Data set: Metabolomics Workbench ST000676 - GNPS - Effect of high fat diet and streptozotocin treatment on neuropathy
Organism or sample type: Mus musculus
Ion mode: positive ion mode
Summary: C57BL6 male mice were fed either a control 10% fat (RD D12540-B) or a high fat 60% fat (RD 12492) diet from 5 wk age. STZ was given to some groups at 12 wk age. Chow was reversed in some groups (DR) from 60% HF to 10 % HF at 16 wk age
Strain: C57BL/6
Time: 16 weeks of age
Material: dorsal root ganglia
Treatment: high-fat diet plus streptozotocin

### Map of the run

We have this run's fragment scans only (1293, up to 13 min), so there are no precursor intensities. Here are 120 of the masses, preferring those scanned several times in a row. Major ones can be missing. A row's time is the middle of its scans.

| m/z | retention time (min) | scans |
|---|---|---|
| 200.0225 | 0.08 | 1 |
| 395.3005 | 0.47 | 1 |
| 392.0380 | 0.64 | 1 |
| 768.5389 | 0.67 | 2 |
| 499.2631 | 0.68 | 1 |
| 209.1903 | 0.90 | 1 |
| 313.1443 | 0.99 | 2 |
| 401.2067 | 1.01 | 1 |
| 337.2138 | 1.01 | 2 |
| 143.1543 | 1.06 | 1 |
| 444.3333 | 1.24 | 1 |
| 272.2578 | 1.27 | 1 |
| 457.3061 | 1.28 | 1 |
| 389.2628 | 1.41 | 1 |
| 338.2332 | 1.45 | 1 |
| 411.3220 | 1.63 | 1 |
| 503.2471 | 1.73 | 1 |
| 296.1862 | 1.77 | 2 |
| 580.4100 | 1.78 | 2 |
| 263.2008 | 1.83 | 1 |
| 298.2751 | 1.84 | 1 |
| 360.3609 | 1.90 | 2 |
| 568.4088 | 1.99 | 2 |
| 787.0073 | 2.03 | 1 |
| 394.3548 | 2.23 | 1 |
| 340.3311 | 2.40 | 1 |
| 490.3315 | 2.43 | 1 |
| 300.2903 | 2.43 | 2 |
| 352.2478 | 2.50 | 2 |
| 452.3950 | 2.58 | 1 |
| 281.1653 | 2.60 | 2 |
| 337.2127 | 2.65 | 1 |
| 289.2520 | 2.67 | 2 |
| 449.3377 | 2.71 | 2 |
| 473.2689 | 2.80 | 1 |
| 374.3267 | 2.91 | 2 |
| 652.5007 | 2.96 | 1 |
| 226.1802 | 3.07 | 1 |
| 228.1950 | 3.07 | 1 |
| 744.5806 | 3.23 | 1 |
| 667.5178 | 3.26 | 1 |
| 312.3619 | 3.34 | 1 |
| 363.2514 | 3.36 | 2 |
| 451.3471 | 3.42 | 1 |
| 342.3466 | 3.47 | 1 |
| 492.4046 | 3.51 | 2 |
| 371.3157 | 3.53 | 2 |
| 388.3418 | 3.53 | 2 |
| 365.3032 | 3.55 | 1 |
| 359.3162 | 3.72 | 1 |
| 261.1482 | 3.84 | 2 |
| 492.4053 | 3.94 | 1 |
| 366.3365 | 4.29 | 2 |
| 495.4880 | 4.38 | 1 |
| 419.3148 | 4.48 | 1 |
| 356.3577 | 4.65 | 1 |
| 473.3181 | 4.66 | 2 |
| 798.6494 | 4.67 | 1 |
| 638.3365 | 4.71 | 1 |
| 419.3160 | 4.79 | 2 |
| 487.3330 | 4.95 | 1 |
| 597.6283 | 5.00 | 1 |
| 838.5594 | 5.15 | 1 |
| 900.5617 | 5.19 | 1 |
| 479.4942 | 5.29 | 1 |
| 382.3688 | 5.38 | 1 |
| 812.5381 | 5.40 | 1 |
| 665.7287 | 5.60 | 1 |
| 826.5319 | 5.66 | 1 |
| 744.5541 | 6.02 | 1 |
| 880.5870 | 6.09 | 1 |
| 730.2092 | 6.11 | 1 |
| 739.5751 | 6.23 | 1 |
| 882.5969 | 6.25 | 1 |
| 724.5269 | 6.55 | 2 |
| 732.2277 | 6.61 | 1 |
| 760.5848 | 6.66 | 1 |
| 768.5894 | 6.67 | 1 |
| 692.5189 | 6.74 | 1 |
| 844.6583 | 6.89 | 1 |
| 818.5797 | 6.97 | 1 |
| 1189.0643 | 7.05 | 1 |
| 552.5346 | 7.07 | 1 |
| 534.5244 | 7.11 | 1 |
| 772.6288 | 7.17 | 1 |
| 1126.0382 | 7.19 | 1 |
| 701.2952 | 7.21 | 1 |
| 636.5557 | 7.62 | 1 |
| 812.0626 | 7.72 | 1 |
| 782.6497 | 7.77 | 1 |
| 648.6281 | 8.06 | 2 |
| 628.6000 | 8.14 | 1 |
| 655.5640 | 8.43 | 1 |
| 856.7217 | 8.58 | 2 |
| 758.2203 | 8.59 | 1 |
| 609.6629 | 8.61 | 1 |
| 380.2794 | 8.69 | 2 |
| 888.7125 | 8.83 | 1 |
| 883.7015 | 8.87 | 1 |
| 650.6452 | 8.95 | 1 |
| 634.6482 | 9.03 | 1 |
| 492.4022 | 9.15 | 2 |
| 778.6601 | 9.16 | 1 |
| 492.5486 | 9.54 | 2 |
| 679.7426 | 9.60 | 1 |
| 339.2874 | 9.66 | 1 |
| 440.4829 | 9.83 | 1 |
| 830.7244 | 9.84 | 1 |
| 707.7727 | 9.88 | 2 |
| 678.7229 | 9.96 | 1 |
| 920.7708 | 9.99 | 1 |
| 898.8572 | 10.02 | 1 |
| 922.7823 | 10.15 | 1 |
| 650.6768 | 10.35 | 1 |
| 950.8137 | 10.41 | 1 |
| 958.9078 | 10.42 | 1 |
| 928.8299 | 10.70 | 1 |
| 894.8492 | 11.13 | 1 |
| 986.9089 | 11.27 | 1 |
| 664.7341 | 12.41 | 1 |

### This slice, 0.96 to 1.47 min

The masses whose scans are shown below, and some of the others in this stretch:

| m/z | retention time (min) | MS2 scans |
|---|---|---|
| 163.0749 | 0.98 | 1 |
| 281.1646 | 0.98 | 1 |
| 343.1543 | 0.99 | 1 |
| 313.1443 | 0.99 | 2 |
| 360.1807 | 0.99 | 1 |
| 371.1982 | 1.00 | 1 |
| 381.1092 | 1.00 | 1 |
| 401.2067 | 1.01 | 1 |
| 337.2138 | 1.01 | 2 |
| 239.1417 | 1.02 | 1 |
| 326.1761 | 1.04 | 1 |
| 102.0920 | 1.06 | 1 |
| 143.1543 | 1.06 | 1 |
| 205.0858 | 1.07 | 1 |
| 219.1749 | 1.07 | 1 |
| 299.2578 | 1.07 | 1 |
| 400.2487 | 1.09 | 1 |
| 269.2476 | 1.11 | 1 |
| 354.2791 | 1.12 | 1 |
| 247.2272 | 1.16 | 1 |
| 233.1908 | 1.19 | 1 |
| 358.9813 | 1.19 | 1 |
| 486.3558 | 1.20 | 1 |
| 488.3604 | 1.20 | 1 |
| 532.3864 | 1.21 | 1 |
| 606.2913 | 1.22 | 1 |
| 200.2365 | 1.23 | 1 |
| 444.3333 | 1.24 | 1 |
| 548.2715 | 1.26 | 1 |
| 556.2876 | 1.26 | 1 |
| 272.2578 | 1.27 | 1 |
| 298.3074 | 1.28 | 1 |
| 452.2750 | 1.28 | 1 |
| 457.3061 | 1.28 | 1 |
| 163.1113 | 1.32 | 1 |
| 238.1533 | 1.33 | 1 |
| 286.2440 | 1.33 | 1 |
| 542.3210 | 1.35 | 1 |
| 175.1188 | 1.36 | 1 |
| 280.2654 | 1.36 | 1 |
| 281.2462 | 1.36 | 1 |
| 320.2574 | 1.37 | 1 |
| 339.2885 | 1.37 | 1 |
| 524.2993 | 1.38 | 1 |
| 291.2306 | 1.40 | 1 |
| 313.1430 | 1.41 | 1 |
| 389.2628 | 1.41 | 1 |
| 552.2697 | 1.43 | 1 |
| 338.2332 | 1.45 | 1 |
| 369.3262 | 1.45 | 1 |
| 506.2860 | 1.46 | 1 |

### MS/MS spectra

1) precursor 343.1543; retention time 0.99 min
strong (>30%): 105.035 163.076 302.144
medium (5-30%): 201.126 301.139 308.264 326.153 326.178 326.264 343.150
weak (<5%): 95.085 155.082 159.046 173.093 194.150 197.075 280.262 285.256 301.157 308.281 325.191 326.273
Likely Di(propylene glycol) dibenzoate, CC(COCC(C)OC(=O)c1ccccc1)OC(=O)c1ccccc1 or a close isomer (C20H22O5, [M+H]+). This scan alone may not settle the call. (p = 0.71).
Structure candidates for C20H22O5 [M+H]+, most likely first:
38% Di(propylene glycol) dibenzoate, CC(COCC(C)OC(=O)c1ccccc1)OC(=O)c1ccccc1
5% 2-(2-benzoyloxypropoxy)propyl benzoate, CC(COC(=O)c1ccccc1)OCC(C)OC(=O)c1ccccc1
4% 3-(3-benzoyloxypropoxy)propyl benzoate, O=C(OCCCOCCCOC(=O)c1ccccc1)c1ccccc1
3% 3-(2-benzoyloxypropoxy)propyl benzoate, CC(COCCCOC(=O)c1ccccc1)OC(=O)c1ccccc1
50% none of these

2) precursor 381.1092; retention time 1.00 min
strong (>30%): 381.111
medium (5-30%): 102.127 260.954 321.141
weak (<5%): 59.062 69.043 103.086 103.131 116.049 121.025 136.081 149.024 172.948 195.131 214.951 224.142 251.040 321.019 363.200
Comes out with scan 1, and together they fit one molecule, C20H22O5, as [M+H]+ there and [M+K]+ here. Going by this scan only: By mass alone: 116.049 C8H6N+, 103.086 C4H11N2O+. No confident formula. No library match.

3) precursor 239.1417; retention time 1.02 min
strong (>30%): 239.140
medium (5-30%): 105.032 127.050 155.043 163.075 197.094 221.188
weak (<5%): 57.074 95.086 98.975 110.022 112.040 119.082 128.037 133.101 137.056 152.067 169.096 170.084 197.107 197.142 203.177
Best ion formula, uncertain: C15H20NaO+. Another ion of the same compound would help confirm this.

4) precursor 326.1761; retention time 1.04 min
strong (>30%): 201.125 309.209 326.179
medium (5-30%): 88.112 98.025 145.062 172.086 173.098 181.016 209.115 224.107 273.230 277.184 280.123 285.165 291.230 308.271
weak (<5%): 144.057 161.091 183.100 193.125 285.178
By mass alone: 88.112 C5H14N+. No confident formula. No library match.

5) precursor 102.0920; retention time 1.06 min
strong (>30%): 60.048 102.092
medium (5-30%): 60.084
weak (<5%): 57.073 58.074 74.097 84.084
Best ion formula, uncertain: C5H12NO+.

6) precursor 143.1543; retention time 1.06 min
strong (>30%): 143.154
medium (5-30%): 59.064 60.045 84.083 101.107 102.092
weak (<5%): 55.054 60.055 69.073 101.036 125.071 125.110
Precursor loses C3H6 to 101.107. Best ion formula, uncertain: C8H19N2+. This scan alone may not settle the call.

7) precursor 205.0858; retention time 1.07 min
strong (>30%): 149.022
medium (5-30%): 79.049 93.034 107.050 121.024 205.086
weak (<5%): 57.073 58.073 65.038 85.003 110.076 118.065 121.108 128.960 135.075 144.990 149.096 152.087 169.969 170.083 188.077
The ion is C12H13O3+. This scan alone may not settle the call.

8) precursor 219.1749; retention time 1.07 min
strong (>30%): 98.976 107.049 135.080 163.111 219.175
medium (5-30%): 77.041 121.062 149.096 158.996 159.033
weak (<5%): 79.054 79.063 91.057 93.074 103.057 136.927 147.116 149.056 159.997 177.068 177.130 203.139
Formula candidates: C15H23O+, score 0.75. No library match.

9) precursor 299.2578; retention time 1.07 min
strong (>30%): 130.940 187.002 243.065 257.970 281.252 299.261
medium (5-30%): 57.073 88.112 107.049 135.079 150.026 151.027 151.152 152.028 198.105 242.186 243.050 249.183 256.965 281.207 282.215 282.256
Likely formula C18H34O3 ([M+H]+, ion C18H35O3+).

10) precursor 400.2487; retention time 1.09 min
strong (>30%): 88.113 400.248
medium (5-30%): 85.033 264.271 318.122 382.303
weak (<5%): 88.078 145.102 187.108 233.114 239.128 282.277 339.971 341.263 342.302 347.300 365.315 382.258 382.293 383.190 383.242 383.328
By mass alone: 88.113 C5H14N+. Formula candidates: C24H34NO4+, score 0.08. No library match.

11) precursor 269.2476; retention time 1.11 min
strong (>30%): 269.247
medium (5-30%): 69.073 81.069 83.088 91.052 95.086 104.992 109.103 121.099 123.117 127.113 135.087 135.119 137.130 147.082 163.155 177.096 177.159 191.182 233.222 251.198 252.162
Best ion formula, uncertain: C17H33O2+. This scan alone may not settle the call.

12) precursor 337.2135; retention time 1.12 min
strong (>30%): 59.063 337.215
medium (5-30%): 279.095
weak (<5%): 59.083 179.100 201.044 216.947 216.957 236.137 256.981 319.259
Appears at about the same time as scan 9, and together they fit one molecule, C18H34O3, as [M+H]+ there and [M+K]+ here. So this ion is probably C18H34KO3+.

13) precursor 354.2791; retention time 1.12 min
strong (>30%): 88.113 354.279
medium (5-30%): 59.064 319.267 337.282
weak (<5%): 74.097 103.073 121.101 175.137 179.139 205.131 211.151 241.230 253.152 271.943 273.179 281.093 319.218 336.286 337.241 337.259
By mass alone: 88.113 C5H14N+. Formula candidates: C24H36NO+, score 0.53. If right, neutral C24H35NO, [M+H]+. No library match.

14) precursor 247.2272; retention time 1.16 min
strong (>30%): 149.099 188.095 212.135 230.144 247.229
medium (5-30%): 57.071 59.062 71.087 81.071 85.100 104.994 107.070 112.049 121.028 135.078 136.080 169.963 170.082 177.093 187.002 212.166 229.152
By mass alone: 107.070 C4H11O3+. No confident formula. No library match.

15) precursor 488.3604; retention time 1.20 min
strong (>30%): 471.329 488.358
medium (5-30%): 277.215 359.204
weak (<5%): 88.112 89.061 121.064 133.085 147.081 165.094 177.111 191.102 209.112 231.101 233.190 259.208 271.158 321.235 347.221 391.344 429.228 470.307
Best ion formula, uncertain: C26H50NO7+. This scan alone may not settle the call.

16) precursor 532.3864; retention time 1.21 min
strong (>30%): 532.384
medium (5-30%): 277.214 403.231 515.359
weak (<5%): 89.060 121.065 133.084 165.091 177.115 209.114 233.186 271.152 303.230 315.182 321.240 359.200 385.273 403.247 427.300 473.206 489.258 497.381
Precursor loses NH3 to 515.359. Best ion formula, uncertain: C28H54NO8+. This scan alone may not settle the call. (p = 0.58).
Structure candidates for C28H50O8 [M+NH4]+, most likely first:
35% CC(C)(C)CC(C)(C)c1ccc(OCCOCCOCCOCCOCCOCCOCCO)cc1
3% CCCCCC(C)(C)c1ccc(OCCOCCOCCOCCOCCOCCOCCO)cc1
62% none of these

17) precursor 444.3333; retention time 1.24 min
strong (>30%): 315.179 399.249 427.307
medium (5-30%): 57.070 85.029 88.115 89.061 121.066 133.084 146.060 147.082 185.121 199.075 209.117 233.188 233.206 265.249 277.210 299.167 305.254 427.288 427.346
Precursor loses NH3 to 427.307. [M+NH4]+ of C24H42O6; best candidate, uncertain: CC(C)(C)CC(C)(C)c1ccc(OCCOCCOCCOCCOCCO)cc1. This scan alone may not settle the call. (p = 0.61).
Structure candidates for C24H42O6 [M+NH4]+, most likely first:
61% CC(C)(C)CC(C)(C)c1ccc(OCCOCCOCCOCCOCCO)cc1
39% none of these

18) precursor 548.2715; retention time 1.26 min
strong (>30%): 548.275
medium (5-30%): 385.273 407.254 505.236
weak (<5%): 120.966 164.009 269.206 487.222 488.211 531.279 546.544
Precursor loses C2H8NO4P to 407.254. Best ion formula, uncertain: C27H44NNaO7P+. This scan alone may not settle the call.

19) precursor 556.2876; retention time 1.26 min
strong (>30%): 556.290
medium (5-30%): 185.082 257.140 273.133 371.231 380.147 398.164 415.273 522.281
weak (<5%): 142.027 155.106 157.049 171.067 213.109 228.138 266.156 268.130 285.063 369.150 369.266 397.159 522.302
Best ion formula, uncertain: C29H43NNaO8+. Another ion of the same compound would help confirm this. (p = 0.54)

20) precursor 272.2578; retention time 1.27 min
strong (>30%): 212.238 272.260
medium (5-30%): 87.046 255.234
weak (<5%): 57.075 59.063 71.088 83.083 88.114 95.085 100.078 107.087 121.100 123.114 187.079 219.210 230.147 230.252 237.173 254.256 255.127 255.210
Precursor loses C2H4O2 to 212.238. The ion is C16H34NO2+. This scan alone may not settle the call. (p = 0.95)

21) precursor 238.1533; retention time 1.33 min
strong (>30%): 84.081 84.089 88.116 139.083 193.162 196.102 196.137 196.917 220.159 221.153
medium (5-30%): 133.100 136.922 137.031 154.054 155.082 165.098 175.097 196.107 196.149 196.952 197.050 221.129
Precursor loses C3H6 to 196.107. By mass alone: 155.082 C7H11N2O2+, 133.100 C10H13+, 84.081 C5H10N+. Often a marker: 84.081 (lysine or pipecolate immonium); isomers are possible. No confident formula. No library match.

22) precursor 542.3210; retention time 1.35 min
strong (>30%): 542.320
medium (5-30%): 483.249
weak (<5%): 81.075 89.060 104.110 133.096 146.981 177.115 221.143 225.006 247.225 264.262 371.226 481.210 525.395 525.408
Precursor loses C3H9N to 483.249. Likely formula C26H50NO7P ([M+Na]+, ion C26H50NNaO7P+). (p = 0.89) Class: Glycerophospholipids. This scan alone may not settle the call.

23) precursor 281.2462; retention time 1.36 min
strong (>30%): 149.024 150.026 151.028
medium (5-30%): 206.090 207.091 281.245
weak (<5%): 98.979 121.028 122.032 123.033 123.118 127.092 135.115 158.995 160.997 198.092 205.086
Best ion formula, uncertain: C18H33O2+. Another ion of the same compound would help confirm this. Much of the strong signal is not assigned to this ion.

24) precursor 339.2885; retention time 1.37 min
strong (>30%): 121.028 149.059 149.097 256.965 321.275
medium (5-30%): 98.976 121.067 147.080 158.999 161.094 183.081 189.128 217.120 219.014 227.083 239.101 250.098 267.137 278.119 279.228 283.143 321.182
Best ion formula, uncertain: C21H39O3+. This scan alone may not settle the call.

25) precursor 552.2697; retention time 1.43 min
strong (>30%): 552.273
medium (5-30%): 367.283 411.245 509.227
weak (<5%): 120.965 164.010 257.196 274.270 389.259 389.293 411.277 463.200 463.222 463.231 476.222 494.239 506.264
Best ion formula, uncertain: C26H44NNaO8P+.

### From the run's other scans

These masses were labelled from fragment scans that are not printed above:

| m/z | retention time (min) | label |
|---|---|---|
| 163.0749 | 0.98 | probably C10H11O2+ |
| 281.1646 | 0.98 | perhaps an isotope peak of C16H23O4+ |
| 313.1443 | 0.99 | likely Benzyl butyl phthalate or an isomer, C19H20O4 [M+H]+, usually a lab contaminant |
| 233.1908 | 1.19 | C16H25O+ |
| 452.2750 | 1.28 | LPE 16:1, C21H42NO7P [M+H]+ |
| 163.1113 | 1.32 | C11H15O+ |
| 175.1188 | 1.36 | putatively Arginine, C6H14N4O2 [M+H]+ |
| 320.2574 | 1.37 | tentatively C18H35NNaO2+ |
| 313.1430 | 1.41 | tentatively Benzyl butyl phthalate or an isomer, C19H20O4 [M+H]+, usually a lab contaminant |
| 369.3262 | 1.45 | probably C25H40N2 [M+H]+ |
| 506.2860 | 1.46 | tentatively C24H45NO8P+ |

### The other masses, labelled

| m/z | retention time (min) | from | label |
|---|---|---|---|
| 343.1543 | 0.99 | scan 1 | likely Di(propylene glycol) dibenzoate or an isomer, C20H22O5 [M+H]+, usually a lab contaminant |
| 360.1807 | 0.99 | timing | probably [M+NH4]+ of the molecule that gives 343.1543 (likely Di(propylene glycol) dibenzoate or an isomer), usually a lab contaminant |
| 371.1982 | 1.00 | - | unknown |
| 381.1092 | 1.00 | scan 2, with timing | probably [M+K]+ of the molecule that gives 343.1543 (likely Di(propylene glycol) dibenzoate or an isomer), usually a lab contaminant |
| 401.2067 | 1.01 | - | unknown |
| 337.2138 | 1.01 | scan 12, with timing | probably [M+K]+ of the molecule that gives 299.2578 (C18H34O3) |
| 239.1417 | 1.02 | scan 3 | tentatively C15H20NaO+ |
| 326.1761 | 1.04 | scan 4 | unknown |
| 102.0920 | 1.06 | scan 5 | tentatively C5H12NO+ |
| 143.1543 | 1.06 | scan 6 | tentatively C8H19N2+ |
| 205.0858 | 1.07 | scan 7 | probably C12H13O3+ |
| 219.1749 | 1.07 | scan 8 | unknown |
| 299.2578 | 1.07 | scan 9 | probably C18H34O3 [M+H]+ |
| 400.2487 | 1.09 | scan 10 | unknown |
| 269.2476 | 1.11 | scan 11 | tentatively C17H33O2+ |
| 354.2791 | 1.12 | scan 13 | unknown |
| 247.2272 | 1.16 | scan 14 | unknown |
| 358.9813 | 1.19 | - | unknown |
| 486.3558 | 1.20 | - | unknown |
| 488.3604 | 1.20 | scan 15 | tentatively C26H50NO7+ |
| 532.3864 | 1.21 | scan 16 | tentatively C28H54NO8+ |
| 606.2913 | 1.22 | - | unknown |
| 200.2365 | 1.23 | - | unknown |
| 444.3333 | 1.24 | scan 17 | tentatively CC(C)(C)CC(C)(C)c1ccc(OCCOCCOCCOCCOCCO)cc1, C24H42O6 [M+NH4]+, usually a lab contaminant |
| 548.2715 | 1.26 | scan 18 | tentatively C27H44NNaO7P+ |
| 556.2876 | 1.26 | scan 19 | tentatively C29H43NNaO8+ |
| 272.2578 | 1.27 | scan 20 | probably C16H34NO2+ |
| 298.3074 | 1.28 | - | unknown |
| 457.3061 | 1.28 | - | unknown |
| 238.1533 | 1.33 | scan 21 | unknown |
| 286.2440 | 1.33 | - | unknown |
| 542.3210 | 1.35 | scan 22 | probably C26H50NO7P [M+Na]+ |
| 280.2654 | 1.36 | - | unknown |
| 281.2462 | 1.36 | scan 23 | tentatively C18H33O2+ (the spectrum may be mixed) |
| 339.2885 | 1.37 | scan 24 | tentatively C21H39O3+ |
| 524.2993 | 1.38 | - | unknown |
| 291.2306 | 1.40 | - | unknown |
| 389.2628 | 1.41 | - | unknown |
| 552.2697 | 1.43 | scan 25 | tentatively C26H44NNaO8P+ |
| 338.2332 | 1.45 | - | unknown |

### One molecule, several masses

- At 0.99 min, 3 masses probably come from one molecule, likely Di(propylene glycol) dibenzoate or an isomer (C20H22O5), usually a lab contaminant: 343.1543 [M+H]+, 360.1807 [M+NH4]+ and 381.1092 [M+K]+.
- At 1.07 min, 2 masses probably come from one molecule, C18H34O3: 299.2578 [M+H]+ and 337.2138 [M+K]+.